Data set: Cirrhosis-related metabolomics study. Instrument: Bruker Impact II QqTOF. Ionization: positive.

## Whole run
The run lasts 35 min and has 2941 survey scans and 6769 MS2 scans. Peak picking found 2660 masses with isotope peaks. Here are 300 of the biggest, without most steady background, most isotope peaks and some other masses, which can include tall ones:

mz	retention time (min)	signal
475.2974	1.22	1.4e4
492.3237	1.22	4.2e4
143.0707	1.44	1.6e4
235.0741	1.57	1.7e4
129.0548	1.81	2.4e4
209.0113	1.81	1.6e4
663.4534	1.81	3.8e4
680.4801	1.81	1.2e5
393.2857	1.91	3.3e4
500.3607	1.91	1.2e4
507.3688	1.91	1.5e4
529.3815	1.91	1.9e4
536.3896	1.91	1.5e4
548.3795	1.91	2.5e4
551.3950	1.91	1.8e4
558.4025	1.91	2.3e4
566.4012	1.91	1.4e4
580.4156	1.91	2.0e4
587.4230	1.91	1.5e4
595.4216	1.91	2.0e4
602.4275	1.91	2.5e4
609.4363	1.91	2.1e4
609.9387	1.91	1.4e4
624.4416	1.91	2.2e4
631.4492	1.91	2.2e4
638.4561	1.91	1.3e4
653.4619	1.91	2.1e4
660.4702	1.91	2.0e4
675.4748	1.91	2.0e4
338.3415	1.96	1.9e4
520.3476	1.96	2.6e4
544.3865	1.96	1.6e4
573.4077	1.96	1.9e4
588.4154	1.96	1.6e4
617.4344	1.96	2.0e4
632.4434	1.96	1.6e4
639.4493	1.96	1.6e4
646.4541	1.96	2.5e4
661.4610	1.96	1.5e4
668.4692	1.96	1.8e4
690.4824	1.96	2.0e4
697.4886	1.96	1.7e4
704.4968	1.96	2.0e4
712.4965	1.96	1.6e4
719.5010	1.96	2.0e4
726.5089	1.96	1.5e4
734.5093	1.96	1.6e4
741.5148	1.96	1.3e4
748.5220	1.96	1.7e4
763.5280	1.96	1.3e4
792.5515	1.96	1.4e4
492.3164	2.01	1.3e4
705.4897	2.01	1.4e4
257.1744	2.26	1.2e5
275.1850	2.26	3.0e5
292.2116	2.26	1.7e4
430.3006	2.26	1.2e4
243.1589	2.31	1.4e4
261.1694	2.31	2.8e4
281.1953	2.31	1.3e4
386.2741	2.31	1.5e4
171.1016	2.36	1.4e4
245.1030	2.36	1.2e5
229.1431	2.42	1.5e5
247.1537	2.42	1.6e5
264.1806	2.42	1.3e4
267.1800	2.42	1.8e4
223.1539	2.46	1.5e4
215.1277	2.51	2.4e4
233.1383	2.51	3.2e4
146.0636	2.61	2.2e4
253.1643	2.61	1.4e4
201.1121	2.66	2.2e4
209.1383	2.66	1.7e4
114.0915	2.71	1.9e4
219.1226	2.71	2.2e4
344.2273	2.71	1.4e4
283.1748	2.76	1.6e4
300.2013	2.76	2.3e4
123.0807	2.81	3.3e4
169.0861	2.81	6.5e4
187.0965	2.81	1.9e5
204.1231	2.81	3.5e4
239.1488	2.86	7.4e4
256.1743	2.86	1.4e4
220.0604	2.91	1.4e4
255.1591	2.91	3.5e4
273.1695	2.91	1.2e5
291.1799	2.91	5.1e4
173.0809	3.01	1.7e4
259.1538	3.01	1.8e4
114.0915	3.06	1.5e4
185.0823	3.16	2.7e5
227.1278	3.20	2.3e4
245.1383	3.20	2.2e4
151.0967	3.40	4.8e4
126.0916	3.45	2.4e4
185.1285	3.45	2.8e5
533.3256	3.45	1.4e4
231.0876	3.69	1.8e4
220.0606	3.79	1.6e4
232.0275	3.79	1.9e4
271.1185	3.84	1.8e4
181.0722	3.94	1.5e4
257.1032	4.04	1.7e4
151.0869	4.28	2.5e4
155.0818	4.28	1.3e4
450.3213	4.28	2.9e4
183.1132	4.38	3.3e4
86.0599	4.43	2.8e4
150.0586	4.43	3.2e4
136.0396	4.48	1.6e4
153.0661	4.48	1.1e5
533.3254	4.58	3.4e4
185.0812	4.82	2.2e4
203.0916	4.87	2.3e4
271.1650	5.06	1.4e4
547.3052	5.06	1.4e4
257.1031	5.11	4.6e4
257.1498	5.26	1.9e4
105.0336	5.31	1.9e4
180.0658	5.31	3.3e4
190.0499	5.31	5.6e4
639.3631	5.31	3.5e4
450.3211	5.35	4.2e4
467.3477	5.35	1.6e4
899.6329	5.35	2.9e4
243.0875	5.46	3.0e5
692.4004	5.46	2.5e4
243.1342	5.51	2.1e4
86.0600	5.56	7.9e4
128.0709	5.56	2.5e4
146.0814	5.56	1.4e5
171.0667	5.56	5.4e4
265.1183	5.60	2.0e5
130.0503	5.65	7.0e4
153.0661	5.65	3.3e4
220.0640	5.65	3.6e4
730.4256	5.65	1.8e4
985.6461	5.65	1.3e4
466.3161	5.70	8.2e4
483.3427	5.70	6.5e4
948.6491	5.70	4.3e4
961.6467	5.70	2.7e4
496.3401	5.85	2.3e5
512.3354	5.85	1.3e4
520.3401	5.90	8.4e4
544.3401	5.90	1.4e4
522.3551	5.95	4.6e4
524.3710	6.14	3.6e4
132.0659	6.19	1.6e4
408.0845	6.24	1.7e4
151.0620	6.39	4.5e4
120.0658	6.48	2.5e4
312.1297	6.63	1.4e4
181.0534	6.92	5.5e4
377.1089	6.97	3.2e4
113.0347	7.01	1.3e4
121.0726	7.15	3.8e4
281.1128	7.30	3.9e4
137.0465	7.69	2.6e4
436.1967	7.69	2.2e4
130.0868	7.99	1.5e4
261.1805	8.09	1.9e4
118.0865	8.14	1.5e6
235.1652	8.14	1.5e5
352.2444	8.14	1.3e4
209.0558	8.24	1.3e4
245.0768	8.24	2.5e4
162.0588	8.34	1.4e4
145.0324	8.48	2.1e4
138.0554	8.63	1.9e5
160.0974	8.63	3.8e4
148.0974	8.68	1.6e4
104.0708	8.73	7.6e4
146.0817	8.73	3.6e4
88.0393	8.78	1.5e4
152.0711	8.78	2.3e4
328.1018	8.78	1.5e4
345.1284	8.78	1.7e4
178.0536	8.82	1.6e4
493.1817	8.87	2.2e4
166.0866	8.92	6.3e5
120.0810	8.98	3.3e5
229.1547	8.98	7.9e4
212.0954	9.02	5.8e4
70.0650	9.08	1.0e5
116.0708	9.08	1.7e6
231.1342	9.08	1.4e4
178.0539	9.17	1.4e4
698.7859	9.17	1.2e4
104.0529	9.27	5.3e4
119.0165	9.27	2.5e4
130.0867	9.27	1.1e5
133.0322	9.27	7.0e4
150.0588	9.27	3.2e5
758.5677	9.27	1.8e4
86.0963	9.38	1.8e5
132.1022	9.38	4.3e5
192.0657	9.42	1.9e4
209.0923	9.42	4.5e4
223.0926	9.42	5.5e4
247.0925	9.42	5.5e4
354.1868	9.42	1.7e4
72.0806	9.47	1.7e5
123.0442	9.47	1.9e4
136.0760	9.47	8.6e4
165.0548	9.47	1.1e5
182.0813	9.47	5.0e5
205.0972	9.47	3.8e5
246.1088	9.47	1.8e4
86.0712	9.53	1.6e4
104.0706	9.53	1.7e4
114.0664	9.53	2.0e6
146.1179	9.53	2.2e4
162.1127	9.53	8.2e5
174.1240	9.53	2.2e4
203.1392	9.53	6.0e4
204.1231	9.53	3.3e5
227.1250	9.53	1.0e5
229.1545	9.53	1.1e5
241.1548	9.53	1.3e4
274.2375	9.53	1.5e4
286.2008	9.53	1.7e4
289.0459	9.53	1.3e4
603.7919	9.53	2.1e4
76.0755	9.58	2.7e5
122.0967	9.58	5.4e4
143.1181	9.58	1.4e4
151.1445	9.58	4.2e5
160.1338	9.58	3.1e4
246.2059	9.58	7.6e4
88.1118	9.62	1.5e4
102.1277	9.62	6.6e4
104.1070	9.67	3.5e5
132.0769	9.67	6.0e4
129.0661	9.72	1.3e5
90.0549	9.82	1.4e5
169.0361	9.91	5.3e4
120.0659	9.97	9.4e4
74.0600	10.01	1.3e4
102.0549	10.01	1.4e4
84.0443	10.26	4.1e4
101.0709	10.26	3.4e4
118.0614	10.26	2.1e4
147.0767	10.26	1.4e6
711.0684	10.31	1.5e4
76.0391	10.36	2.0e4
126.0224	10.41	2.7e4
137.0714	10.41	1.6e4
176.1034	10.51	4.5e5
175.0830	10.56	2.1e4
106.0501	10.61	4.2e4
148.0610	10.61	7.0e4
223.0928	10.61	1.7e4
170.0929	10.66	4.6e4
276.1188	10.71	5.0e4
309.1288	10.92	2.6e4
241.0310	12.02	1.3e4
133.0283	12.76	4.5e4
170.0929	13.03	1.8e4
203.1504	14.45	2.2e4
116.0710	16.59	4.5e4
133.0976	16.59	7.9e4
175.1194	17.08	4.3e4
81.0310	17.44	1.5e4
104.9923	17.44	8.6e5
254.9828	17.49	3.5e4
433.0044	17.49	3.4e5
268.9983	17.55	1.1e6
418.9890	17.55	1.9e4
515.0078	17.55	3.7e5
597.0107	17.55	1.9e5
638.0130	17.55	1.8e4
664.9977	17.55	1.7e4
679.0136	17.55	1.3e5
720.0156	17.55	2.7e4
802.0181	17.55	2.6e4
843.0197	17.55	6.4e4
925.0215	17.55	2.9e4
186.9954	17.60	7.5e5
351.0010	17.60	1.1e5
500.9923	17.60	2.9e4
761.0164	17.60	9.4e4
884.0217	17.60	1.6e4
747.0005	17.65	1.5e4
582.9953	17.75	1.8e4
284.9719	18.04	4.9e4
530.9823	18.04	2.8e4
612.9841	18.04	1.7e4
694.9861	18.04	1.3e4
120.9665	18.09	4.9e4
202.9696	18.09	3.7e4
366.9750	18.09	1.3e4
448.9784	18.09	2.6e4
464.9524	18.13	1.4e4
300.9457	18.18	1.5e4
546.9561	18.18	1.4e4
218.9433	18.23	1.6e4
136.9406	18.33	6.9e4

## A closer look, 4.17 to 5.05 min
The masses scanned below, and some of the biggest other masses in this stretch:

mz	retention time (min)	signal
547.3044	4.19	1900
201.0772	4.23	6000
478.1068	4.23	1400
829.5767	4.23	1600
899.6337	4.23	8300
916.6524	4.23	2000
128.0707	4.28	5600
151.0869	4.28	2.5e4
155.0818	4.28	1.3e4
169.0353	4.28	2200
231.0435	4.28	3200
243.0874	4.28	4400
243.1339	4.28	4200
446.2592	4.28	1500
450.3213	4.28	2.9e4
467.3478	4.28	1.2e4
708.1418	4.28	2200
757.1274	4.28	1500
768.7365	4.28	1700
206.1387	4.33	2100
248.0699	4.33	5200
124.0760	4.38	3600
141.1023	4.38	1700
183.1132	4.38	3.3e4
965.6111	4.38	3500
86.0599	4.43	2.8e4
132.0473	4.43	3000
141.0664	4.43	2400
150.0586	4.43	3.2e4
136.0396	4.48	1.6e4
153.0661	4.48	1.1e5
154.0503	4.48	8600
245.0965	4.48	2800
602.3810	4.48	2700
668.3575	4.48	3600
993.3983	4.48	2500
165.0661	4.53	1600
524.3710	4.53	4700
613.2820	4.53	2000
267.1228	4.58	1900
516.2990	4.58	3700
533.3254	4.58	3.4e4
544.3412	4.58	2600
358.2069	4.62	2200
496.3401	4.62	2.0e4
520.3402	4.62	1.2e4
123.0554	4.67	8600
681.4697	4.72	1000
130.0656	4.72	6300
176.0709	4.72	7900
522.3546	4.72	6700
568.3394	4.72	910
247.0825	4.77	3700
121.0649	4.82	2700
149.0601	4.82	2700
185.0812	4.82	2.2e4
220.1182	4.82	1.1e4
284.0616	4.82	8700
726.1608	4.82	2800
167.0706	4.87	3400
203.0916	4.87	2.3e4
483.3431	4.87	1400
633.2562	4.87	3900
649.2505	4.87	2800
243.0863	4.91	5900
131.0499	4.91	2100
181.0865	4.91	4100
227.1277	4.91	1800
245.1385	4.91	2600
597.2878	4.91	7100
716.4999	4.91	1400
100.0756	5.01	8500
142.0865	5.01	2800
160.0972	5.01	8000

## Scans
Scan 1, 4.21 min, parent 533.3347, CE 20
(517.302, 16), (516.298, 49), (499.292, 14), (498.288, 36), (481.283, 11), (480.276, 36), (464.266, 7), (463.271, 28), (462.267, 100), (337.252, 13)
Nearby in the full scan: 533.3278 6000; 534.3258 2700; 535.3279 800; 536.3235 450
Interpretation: Ranked ion formulas (unconfirmed): C27H49O10+ 0.15.

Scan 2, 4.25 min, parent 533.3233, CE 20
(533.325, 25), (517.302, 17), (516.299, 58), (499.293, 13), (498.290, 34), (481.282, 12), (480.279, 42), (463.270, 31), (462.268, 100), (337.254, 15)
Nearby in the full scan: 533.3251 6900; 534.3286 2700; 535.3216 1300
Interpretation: Formula C26H45NO7S, ion [M+NH4]+. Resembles Taurocholic acid (CC(CCC(O)=NCCS(=O)(=O)O)C1CCC2C3C(O)CC4CC(O)CCC4(C)C3CC(O)C12C) but not peak for peak; possibly an isomer. Class: Lipids and lipid-like molecules > Steroids and steroid derivatives.
Peak formulas, by exact mass: m/z 462.268 C26H40NO4S+; m/z 480.279 C26H42NO5S+ loss of 2 H2O + NH3; m/z 498.290 C26H44NO6S+ loss of H2O + NH3; m/z 516.299 C26H46NO7S+ loss of NH3; m/z 533.325 C26H49N2O7S+ precursor

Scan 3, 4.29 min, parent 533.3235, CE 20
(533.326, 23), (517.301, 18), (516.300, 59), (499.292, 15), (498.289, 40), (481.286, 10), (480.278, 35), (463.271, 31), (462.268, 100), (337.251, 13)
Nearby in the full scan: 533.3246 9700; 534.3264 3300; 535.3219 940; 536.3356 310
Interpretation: [M+NH4]+ of C26H45NO7S. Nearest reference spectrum Taurocholic acid, CC(CCC(O)=NCCS(=O)(=O)O)C1CCC2C3C(O)CC4CC(O)CCC4(C)C3CC(O)C12C; the fit is partial, so an isomer is as likely.
Peak formulas, by exact mass: m/z 462.268 C26H40NO4S+; m/z 480.278 C26H42NO5S+ loss of 2 H2O + NH3; m/z 498.289 C26H44NO6S+ loss of H2O + NH3; m/z 516.300 C26H46NO7S+ loss of NH3; m/z 533.326 C26H49N2O7S+ precursor

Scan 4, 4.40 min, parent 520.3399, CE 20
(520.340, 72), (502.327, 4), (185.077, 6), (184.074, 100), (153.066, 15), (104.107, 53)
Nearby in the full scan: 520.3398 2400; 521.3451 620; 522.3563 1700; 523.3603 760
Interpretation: [M+H]+ of LPC 18:2, C26H50NO7P (rule-based lipid annotation). The chain is known only by its carbons and double bonds.
Peak formulas, by exact mass: m/z 104.107 C5H14NO+; m/z 153.066 C5H14O3P+; m/z 184.074 C5H15NO4P+; m/z 520.340 C26H51NO7P+ precursor

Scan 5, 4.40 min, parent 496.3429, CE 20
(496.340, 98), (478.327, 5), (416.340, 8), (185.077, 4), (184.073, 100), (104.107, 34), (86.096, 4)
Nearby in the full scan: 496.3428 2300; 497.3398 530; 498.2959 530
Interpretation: The ion is C24H51NO7P+. Confidence 0.99.
Peak formulas, by exact mass: m/z 104.107 C5H14NO+; m/z 184.073 C5H15NO4P+; m/z 478.327 C24H49NO6P+ loss of H2O; m/z 496.340 C24H51NO7P+ precursor

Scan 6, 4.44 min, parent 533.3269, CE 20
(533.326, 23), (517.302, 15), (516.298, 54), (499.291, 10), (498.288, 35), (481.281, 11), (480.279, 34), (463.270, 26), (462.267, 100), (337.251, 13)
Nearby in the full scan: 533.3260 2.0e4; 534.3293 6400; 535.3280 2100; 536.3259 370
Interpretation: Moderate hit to Taurocholic acid, OC1CC2C(C(O)CC3CC(O)CCC32C)C2CCC(C(C)CCC(O)=NCCS(=O)(=O)O)C12C; C26H45NO7S as [M+NH4]+. The formula is firmer than the structure. (Lipids and lipid-like molecules / Steroids and steroid derivatives).
Peak formulas, by exact mass: m/z 462.267 C26H40NO4S+; m/z 480.279 C26H42NO5S+ loss of 2 H2O + NH3; m/z 516.298 C26H46NO7S+ loss of NH3; m/z 533.326 C26H49N2O7S+ precursor

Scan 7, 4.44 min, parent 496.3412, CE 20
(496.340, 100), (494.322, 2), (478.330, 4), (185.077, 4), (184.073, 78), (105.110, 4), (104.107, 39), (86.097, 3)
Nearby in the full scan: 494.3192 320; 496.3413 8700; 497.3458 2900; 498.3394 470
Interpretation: Fragments are those of a lysophosphatidylcholine. Mass fits LPC 16:0, C24H50NO7P, as [M+H]+.
Peak formulas, by exact mass: m/z 86.097 C5H12N+; m/z 104.107 C5H14NO+; m/z 184.073 C5H15NO4P+; m/z 478.330 C24H49NO6P+ loss of H2O; m/z 496.340 C24H51NO7P+ precursor

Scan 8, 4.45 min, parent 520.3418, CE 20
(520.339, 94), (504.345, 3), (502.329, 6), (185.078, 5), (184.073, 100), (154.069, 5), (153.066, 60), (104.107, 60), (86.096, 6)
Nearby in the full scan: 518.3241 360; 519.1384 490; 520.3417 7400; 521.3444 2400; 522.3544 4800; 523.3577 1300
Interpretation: [M+H]+ of LPC 18:2, C26H50NO7P (rule-based lipid annotation).
Peak formulas, by exact mass: m/z 86.096 C5H12N+; m/z 104.107 C5H14NO+; m/z 153.066 C5H14O3P+; m/z 184.073 C5H15NO4P+; m/z 502.329 C26H49NO6P+ loss of H2O; m/z 520.339 C26H51NO7P+ precursor

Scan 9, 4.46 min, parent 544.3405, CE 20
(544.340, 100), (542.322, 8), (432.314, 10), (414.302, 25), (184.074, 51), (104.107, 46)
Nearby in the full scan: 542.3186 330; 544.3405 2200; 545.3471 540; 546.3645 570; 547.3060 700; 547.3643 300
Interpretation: Probably LPC 20:4, C28H50NO7P, as [M+H]+. Confidence 0.75.
Peak formulas, by exact mass: m/z 104.107 C5H14NO+; m/z 184.074 C5H15NO4P+; m/z 432.314 C26H42NO4+; m/z 544.340 C28H51NO7P+ precursor

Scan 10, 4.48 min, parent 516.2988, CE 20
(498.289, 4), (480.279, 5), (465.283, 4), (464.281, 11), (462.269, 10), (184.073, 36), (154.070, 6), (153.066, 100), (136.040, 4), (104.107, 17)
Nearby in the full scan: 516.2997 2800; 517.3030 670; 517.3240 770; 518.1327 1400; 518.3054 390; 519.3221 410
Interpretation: This mass peaks at the same time as that of scan 2, and the two masses fit one molecule, C26H45NO7S, as [M+NH4]+ there and [M+H]+ here. From this scan alone: Neutral losses: 3 H2O to 462.269. Low-mass fragments fit 104.107 C5H14NO+. Commonly read as 104.107 (choline), though other structures fit. Ranked ion formulas (unconfirmed): C22H47NO10P+ 0.16.

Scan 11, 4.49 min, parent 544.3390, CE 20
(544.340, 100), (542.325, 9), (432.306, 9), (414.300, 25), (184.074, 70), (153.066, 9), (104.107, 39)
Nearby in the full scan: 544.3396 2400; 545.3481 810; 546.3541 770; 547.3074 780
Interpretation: C28H51NO7P+; most likely C28H50NO7P as [M+H]+. No structure assigned. Confidence 0.72. Likely class: Glycerophospholipids.
Peak formulas, by exact mass: m/z 104.107 C5H14NO+; m/z 153.066 C5H14O3P+; m/z 184.074 C5H15NO4P+; m/z 544.340 C28H51NO7P+ precursor

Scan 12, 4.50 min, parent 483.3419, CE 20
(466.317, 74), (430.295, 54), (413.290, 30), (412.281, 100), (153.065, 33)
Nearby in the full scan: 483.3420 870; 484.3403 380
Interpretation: Tentatively glycocholic acid, CC(CCC(=O)NCC(=O)O)C1CCC2C3C(O)CC4CC(O)CCC4(C)C3CC(O)C12C or a related isomer (C26H43NO6, [M+NH4]+). Confidence 0.57.
Possible structures for C26H43NO6 [M+NH4]+ (probability): 25% glycocholic acid, CC(CCC(=O)NCC(=O)O)C1CCC2C3C(O)CC4CC(O)CCC4(C)C3CC(O)C12C; 75% something else
Peak formulas, by exact mass: m/z 153.065 C7H9N2O2+; m/z 413.290 C23H41O6+ loss of C3H6N2; m/z 430.295 C26H40NO4+ loss of 2 H2O + NH3; m/z 466.317 C26H44NO6+ loss of NH3

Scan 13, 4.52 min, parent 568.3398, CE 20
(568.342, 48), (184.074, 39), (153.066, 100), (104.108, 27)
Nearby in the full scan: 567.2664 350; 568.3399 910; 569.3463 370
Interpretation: Probably LPC 22:6, C30H50NO7P, as [M+H]+. Confidence 0.77.
Peak formulas, by exact mass: m/z 104.108 C5H14NO+; m/z 153.066 C5H14O3P+; m/z 568.342 C30H51NO7P+ precursor

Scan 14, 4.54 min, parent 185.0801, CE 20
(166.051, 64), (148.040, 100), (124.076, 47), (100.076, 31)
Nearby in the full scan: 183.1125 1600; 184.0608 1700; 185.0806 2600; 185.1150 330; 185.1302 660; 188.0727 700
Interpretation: Tentative composition C9H13O4+. A better scan would help confirm this. Much of the strong signal is not assigned to this ion.

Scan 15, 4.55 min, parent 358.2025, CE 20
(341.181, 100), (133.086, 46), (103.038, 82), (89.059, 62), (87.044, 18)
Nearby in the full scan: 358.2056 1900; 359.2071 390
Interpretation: Low-mass fragments fit 103.038 C4H7O3+, 89.059 C4H9O2+, 87.044 C4H7O2+. Commonly read as 89.059 (polyethylene glycol unit), though other structures fit. Ranked ion formulas (unconfirmed): C18H32NO4S+ 0.14.

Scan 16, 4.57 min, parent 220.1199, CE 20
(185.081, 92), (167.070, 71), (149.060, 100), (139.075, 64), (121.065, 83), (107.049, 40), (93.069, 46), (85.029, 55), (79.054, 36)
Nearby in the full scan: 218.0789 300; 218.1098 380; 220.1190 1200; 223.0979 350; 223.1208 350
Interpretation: C9H18NO5+; most likely C9H14O5 as [M+NH4]+. No structure assigned. Confidence 0.99.
Peak formulas, by exact mass: m/z 79.054 C6H7+; m/z 85.029 C4H5O2+; m/z 93.069 C7H9+; m/z 107.049 C7H7O+; m/z 121.065 C8H9O+; m/z 139.075 C8H11O2+; m/z 149.060 C9H9O2+; m/z 167.070 C9H11O3+ loss of 2 H2O + NH3; m/z 185.081 C9H13O4+ loss of H2O + NH3

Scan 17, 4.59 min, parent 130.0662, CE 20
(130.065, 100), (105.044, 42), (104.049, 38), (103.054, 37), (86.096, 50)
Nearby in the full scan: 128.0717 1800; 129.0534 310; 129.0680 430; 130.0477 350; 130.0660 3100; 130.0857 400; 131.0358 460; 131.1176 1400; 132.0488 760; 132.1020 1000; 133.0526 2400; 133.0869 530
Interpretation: Tentative composition C9H8N+.

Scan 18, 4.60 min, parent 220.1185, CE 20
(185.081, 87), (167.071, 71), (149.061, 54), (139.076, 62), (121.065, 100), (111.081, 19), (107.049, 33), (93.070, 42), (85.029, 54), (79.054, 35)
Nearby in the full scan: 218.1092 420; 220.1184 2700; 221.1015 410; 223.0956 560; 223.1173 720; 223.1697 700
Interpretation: C9H18NO5+; most likely C9H14O5 as [M+NH4]+. No structure assigned. Confidence 0.99.
Peak formulas, by exact mass: m/z 79.054 C6H7+; m/z 85.029 C4H5O2+; m/z 93.070 C7H9+; m/z 107.049 C7H7O+; m/z 111.081 C7H11O+; m/z 121.065 C8H9O+; m/z 139.076 C8H11O2+; m/z 149.061 C9H9O2+; m/z 167.071 C9H11O3+ loss of 2 H2O + NH3; m/z 185.081 C9H13O4+ loss of H2O + NH3

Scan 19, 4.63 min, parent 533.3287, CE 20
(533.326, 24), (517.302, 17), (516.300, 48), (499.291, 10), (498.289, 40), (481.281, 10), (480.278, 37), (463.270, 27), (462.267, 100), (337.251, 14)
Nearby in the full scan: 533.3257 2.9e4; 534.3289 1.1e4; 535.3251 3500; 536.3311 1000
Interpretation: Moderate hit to Taurocholic acid, C1CC2(C)C(CC1O)CC(O)C1C2CC(O)C2(C)C(C(C)CCC(O)=NCCS(=O)(=O)O)CCC12; C26H45NO7S as [M+NH4]+. The formula is firmer than the structure. Compound class: Lipids and lipid-like molecules > Steroids and steroid derivatives.
Peak formulas, by exact mass: m/z 462.267 C26H40NO4S+; m/z 480.278 C26H42NO5S+ loss of 2 H2O + NH3; m/z 498.289 C26H44NO6S+ loss of H2O + NH3; m/z 516.300 C26H46NO7S+ loss of NH3; m/z 533.326 C26H49N2O7S+ precursor

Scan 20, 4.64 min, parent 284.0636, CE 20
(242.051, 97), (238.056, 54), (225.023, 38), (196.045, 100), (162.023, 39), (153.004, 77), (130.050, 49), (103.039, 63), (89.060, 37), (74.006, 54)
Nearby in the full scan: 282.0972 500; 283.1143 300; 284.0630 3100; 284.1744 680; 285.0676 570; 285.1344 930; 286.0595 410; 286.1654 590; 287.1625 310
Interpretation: Tentative composition C9H18NO5S2+. Confidence 0.69.
Peak formulas, by exact mass: m/z 74.006 C2H4NS+; m/z 89.060 C4H9O2+; m/z 103.039 C4H7O3+; m/z 130.050 C5H8NO3+; m/z 153.004 C4H9O2S2+; m/z 162.023 C5H8NO3S+; m/z 225.023 C7H13O4S2+ loss of C2H5NO; m/z 238.056 C8H16NO3S2+ loss of CH2O2; m/z 242.051 C7H16NO4S2+ loss of C2H2O

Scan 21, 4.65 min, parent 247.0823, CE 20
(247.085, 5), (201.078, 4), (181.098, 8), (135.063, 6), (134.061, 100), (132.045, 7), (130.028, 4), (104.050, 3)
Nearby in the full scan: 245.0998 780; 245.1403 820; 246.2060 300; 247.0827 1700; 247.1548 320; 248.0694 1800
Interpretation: Best formula C11H10N4O3 as [M+H]+; not identified further.
Peak formulas, by exact mass: m/z 132.045 C8H6NO+; m/z 134.061 C8H8NO+; m/z 201.078 C10H9N4O+ loss of CH2O2; m/z 247.085 C11H11N4O3+ precursor

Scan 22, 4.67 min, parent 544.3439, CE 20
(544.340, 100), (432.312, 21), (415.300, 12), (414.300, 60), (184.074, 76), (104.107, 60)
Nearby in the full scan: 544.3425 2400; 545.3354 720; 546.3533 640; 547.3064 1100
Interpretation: Tentative composition C28H51NO7P+. A better scan would help confirm this. Confidence 0.70.
Peak formulas, by exact mass: m/z 104.107 C5H14NO+; m/z 184.074 C5H15NO4P+; m/z 415.300 C23H44O4P+; m/z 432.312 C26H42NO4+; m/z 544.340 C28H51NO7P+ precursor

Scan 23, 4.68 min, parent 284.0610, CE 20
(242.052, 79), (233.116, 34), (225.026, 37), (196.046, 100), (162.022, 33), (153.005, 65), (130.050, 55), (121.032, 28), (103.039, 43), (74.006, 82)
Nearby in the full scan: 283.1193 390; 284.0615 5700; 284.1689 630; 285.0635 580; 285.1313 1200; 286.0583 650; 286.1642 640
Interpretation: Tentative composition C9H18NO5S2+. Confidence 0.69.
Peak formulas, by exact mass: m/z 74.006 C2H4NS+; m/z 103.039 C4H7O3+; m/z 121.032 C4H9O2S+; m/z 130.050 C5H8NO3+; m/z 153.005 C4H9O2S2+; m/z 162.022 C5H8NO3S+; m/z 196.046 C6H14NO2S2+ loss of C3H4O3; m/z 225.026 C7H13O4S2+ loss of C2H5NO; m/z 242.052 C7H16NO4S2+ loss of C2H2O

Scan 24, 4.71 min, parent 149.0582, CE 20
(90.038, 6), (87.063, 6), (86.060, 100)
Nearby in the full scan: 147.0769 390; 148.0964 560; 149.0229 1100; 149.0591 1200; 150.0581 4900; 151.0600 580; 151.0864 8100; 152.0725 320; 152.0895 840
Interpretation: Comes out with scan 16, whose fragments include this mass, so it may be a piece formed before the scan. From this scan alone: Tentative composition C9H9O2+. May be an in-source fragment. Much of the strong signal is not assigned to this ion.

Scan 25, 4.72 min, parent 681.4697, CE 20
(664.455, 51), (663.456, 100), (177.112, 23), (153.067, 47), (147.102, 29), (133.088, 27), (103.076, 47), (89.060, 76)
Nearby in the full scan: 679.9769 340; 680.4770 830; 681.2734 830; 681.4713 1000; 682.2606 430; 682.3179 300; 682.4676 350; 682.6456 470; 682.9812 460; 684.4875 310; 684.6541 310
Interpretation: Neutral losses: H2O to 663.456. Low-mass fragments fit 89.060 C4H9O2+. Commonly read as 89.060 (polyethylene glycol unit), though other structures fit.

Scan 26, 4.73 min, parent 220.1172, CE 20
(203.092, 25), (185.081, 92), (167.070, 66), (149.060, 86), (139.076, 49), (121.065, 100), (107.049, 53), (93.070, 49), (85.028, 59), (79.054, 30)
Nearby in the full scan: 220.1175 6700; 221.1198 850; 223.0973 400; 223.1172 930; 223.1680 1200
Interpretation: C9H18NO5+; most likely C9H14O5 as [M+NH4]+. No structure assigned. Confidence 0.99.
Peak formulas, by exact mass: m/z 79.054 C6H7+; m/z 85.028 C4H5O2+; m/z 93.070 C7H9+; m/z 107.049 C7H7O+; m/z 121.065 C8H9O+; m/z 139.076 C8H11O2+; m/z 149.060 C9H9O2+; m/z 167.070 C9H11O3+ loss of 2 H2O + NH3; m/z 185.081 C9H13O4+ loss of H2O + NH3; m/z 203.092 C9H15O5+ loss of NH3

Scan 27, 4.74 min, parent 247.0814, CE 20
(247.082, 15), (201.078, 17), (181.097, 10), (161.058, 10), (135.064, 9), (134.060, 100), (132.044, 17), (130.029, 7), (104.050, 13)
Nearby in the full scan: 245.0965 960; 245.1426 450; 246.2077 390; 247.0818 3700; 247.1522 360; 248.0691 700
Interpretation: Neutral losses: CH2O2 to 201.078. Ranked ion formulas (unconfirmed): C11H11N4O3+ 0.23.

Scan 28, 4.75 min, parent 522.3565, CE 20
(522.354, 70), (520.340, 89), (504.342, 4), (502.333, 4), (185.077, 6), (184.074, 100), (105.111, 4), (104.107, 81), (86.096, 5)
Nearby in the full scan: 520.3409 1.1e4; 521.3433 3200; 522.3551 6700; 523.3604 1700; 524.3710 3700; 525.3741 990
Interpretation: Lipid: LPC 18:1 (C26H52NO7P, [M+H]+).
Peak formulas, by exact mass: m/z 86.096 C5H12N+; m/z 104.107 C5H14NO+; m/z 184.074 C5H15NO4P+; m/z 504.342 C26H51NO6P+ loss of H2O; m/z 522.354 C26H53NO7P+ precursor

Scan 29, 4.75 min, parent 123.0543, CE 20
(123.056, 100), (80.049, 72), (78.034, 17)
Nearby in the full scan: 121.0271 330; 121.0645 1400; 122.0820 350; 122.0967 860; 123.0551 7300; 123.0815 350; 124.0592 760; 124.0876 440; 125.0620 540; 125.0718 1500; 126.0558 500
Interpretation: Best structure, with high confidence: Nicotinamide, NC(=O)c1cccnc1 (C6H6N2O, [M+H]+). Confidence 0.94.
Possible structures for C6H6N2O [M+H]+ (probability): 94% Nicotinamide, NC(=O)c1cccnc1; 6% something else
Peak formulas, by exact mass: m/z 78.034 C5H4N+ loss of CH3NO; m/z 80.049 C5H6N+ loss of HNCO; m/z 123.056 C6H7N2O+ precursor

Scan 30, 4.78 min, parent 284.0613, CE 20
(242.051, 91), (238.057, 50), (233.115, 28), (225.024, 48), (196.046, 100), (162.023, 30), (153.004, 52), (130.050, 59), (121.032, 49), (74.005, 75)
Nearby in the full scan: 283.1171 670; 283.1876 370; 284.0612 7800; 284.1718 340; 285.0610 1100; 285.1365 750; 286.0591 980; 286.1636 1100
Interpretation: Tentative composition C9H18NO5S2+. Confidence 0.69.
Peak formulas, by exact mass: m/z 74.005 C2H4NS+; m/z 121.032 C4H9O2S+; m/z 130.050 C5H8NO3+; m/z 153.004 C4H9O2S2+; m/z 162.023 C5H8NO3S+; m/z 196.046 C6H14NO2S2+ loss of C3H4O3; m/z 225.024 C7H13O4S2+ loss of C2H5NO; m/z 238.057 C8H16NO3S2+ loss of CH2O2; m/z 242.051 C7H16NO4S2+ loss of C2H2O

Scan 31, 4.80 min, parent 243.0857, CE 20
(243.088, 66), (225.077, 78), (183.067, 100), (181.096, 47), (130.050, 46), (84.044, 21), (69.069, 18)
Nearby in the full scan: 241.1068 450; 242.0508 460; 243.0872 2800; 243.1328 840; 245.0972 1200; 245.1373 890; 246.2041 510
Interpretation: Neutral losses: H2O to 225.077, C2H4O2 to 183.067. Low-mass fragments fit 69.069 C5H9+. Ranked ion formulas (unconfirmed): C7H16KN4O3+ 0.10.

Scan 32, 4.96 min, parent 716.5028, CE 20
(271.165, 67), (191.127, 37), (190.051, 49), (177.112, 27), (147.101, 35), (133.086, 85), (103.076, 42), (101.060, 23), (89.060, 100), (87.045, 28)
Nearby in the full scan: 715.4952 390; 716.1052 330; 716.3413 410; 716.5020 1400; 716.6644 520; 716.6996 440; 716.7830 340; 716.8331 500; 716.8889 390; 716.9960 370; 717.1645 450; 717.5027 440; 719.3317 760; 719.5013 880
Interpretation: Low-mass fragments fit 89.060 C4H9O2+, 87.045 C4H7O2+. Commonly read as 89.060 (polyethylene glycol unit), though other structures fit. The spectrum may be mixed.

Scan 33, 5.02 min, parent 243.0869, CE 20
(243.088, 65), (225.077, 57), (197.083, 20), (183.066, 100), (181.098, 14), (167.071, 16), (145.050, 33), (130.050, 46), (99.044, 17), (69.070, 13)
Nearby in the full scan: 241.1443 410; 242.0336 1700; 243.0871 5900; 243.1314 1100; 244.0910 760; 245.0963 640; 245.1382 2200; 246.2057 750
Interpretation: Neutral losses: H2O to 225.077, CH2O2 to 197.083, C2H4O2 to 183.066. Ranked ion formulas (unconfirmed): C12H11N4O2+ 0.70. The first would be C12H10N4O2 as [M+H]+. If C12H11N4O2+: assigned product ions: 225.077 C12H9N4O+, 197.083 C11H9N4+, 183.066 C10H7N4+, 145.050 C7H5N4+, 99.044 C5H7O2+.

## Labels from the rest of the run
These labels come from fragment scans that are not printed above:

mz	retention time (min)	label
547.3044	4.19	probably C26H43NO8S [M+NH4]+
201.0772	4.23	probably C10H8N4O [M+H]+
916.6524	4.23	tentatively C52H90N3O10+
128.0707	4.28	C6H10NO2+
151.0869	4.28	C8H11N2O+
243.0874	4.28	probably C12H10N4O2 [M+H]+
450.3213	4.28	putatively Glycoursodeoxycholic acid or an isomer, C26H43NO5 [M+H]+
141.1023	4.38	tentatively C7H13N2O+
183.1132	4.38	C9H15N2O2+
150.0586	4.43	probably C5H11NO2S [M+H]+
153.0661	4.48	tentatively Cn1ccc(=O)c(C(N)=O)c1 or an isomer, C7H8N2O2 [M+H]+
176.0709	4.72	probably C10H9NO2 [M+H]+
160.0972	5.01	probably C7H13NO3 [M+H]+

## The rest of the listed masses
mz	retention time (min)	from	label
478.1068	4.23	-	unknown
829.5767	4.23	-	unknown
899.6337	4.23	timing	probably [2M+H]+ of the molecule that gives 450.3213 (putatively Glycoursodeoxycholic acid or an isomer)
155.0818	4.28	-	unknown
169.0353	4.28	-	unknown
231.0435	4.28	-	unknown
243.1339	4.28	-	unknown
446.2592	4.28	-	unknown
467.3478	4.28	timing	probably [M+NH4]+ of the molecule that gives 450.3213 (putatively Glycoursodeoxycholic acid or an isomer)
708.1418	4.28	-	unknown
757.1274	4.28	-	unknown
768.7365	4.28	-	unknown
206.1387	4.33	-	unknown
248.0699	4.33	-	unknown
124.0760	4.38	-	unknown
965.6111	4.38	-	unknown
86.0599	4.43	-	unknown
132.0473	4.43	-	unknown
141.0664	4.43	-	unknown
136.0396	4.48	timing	probably [M+H-NH3]+ of the molecule that gives 153.0661 (tentatively Cn1ccc(=O)c(C(N)=O)c1 or an isomer)
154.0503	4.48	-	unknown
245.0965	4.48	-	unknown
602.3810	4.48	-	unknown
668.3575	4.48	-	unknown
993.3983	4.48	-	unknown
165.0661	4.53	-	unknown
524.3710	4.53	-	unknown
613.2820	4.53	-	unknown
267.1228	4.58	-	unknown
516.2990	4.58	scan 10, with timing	probably [M+H]+ of the molecule that gives 533.3254 (tentatively Taurocholic acid or an isomer)
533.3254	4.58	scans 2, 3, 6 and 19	tentatively Taurocholic acid or an isomer, C26H45NO7S [M+NH4]+
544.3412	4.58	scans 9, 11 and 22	likely LPC 20:4, C28H50NO7P [M+H]+
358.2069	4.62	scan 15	unknown
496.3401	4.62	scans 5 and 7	LPC 16:0, C24H50NO7P [M+H]+
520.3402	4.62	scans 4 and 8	LPC 18:2, C26H50NO7P [M+H]+
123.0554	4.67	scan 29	Nicotinamide, C6H6N2O [M+H]+
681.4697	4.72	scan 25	unknown
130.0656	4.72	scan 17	tentatively C9H8N+
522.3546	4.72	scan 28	LPC 18:1, C26H52NO7P [M+H]+
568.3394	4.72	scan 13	likely LPC 22:6, C30H50NO7P [M+H]+
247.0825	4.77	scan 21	probably C11H10N4O3 [M+H]+
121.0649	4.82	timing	probably an in-source fragment of the molecule that gives 220.1182 (C9H14O5)
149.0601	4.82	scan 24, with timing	C9H9O2+, probably an in-source fragment of the molecule that gives 220.1182 (C9H14O5)
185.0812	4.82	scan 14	tentatively C9H13O4+ (the spectrum may be mixed)
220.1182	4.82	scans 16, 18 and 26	probably C9H14O5 [M+NH4]+
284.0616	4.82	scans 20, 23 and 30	tentatively C9H18NO5S2+
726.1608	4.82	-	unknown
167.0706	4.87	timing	probably [M+H-2H2O]+ of the molecule that gives 220.1182 (C9H14O5)
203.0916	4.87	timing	probably [M+H]+ of the molecule that gives 220.1182 (C9H14O5)
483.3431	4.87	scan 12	tentatively glycocholic acid or an isomer, C26H43NO6 [M+NH4]+
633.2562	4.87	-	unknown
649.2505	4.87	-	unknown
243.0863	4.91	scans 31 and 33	unknown
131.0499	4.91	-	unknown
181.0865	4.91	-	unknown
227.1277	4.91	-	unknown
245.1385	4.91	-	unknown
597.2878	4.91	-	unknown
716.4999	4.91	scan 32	unknown
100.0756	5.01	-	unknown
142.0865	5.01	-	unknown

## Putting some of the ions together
- At 4.28 min, 3 masses probably come from one molecule, putatively Glycoursodeoxycholic acid or an isomer (C26H43NO5): 450.3213 [M+H]+, 467.3478 [M+NH4]+ and 899.6337 [2M+H]+.
- At 4.48 min, 2 masses probably come from one molecule, tentatively Cn1ccc(=O)c(C(N)=O)c1 or an isomer (C7H8N2O2): 153.0661 [M+H]+ and 136.0396 [M+H-NH3]+.
- At 4.58 min, 2 masses probably come from one molecule, tentatively Taurocholic acid or an isomer (C26H45NO7S): 533.3254 [M+NH4]+ and 516.2990 [M+H]+.
- At 4.82 min, 5 masses probably come from one molecule, C9H14O5: 220.1182 [M+NH4]+, 203.0916 [M+H]+, 167.0706 [M+H-2H2O]+, 121.0649 fragment and 149.0601 fragment.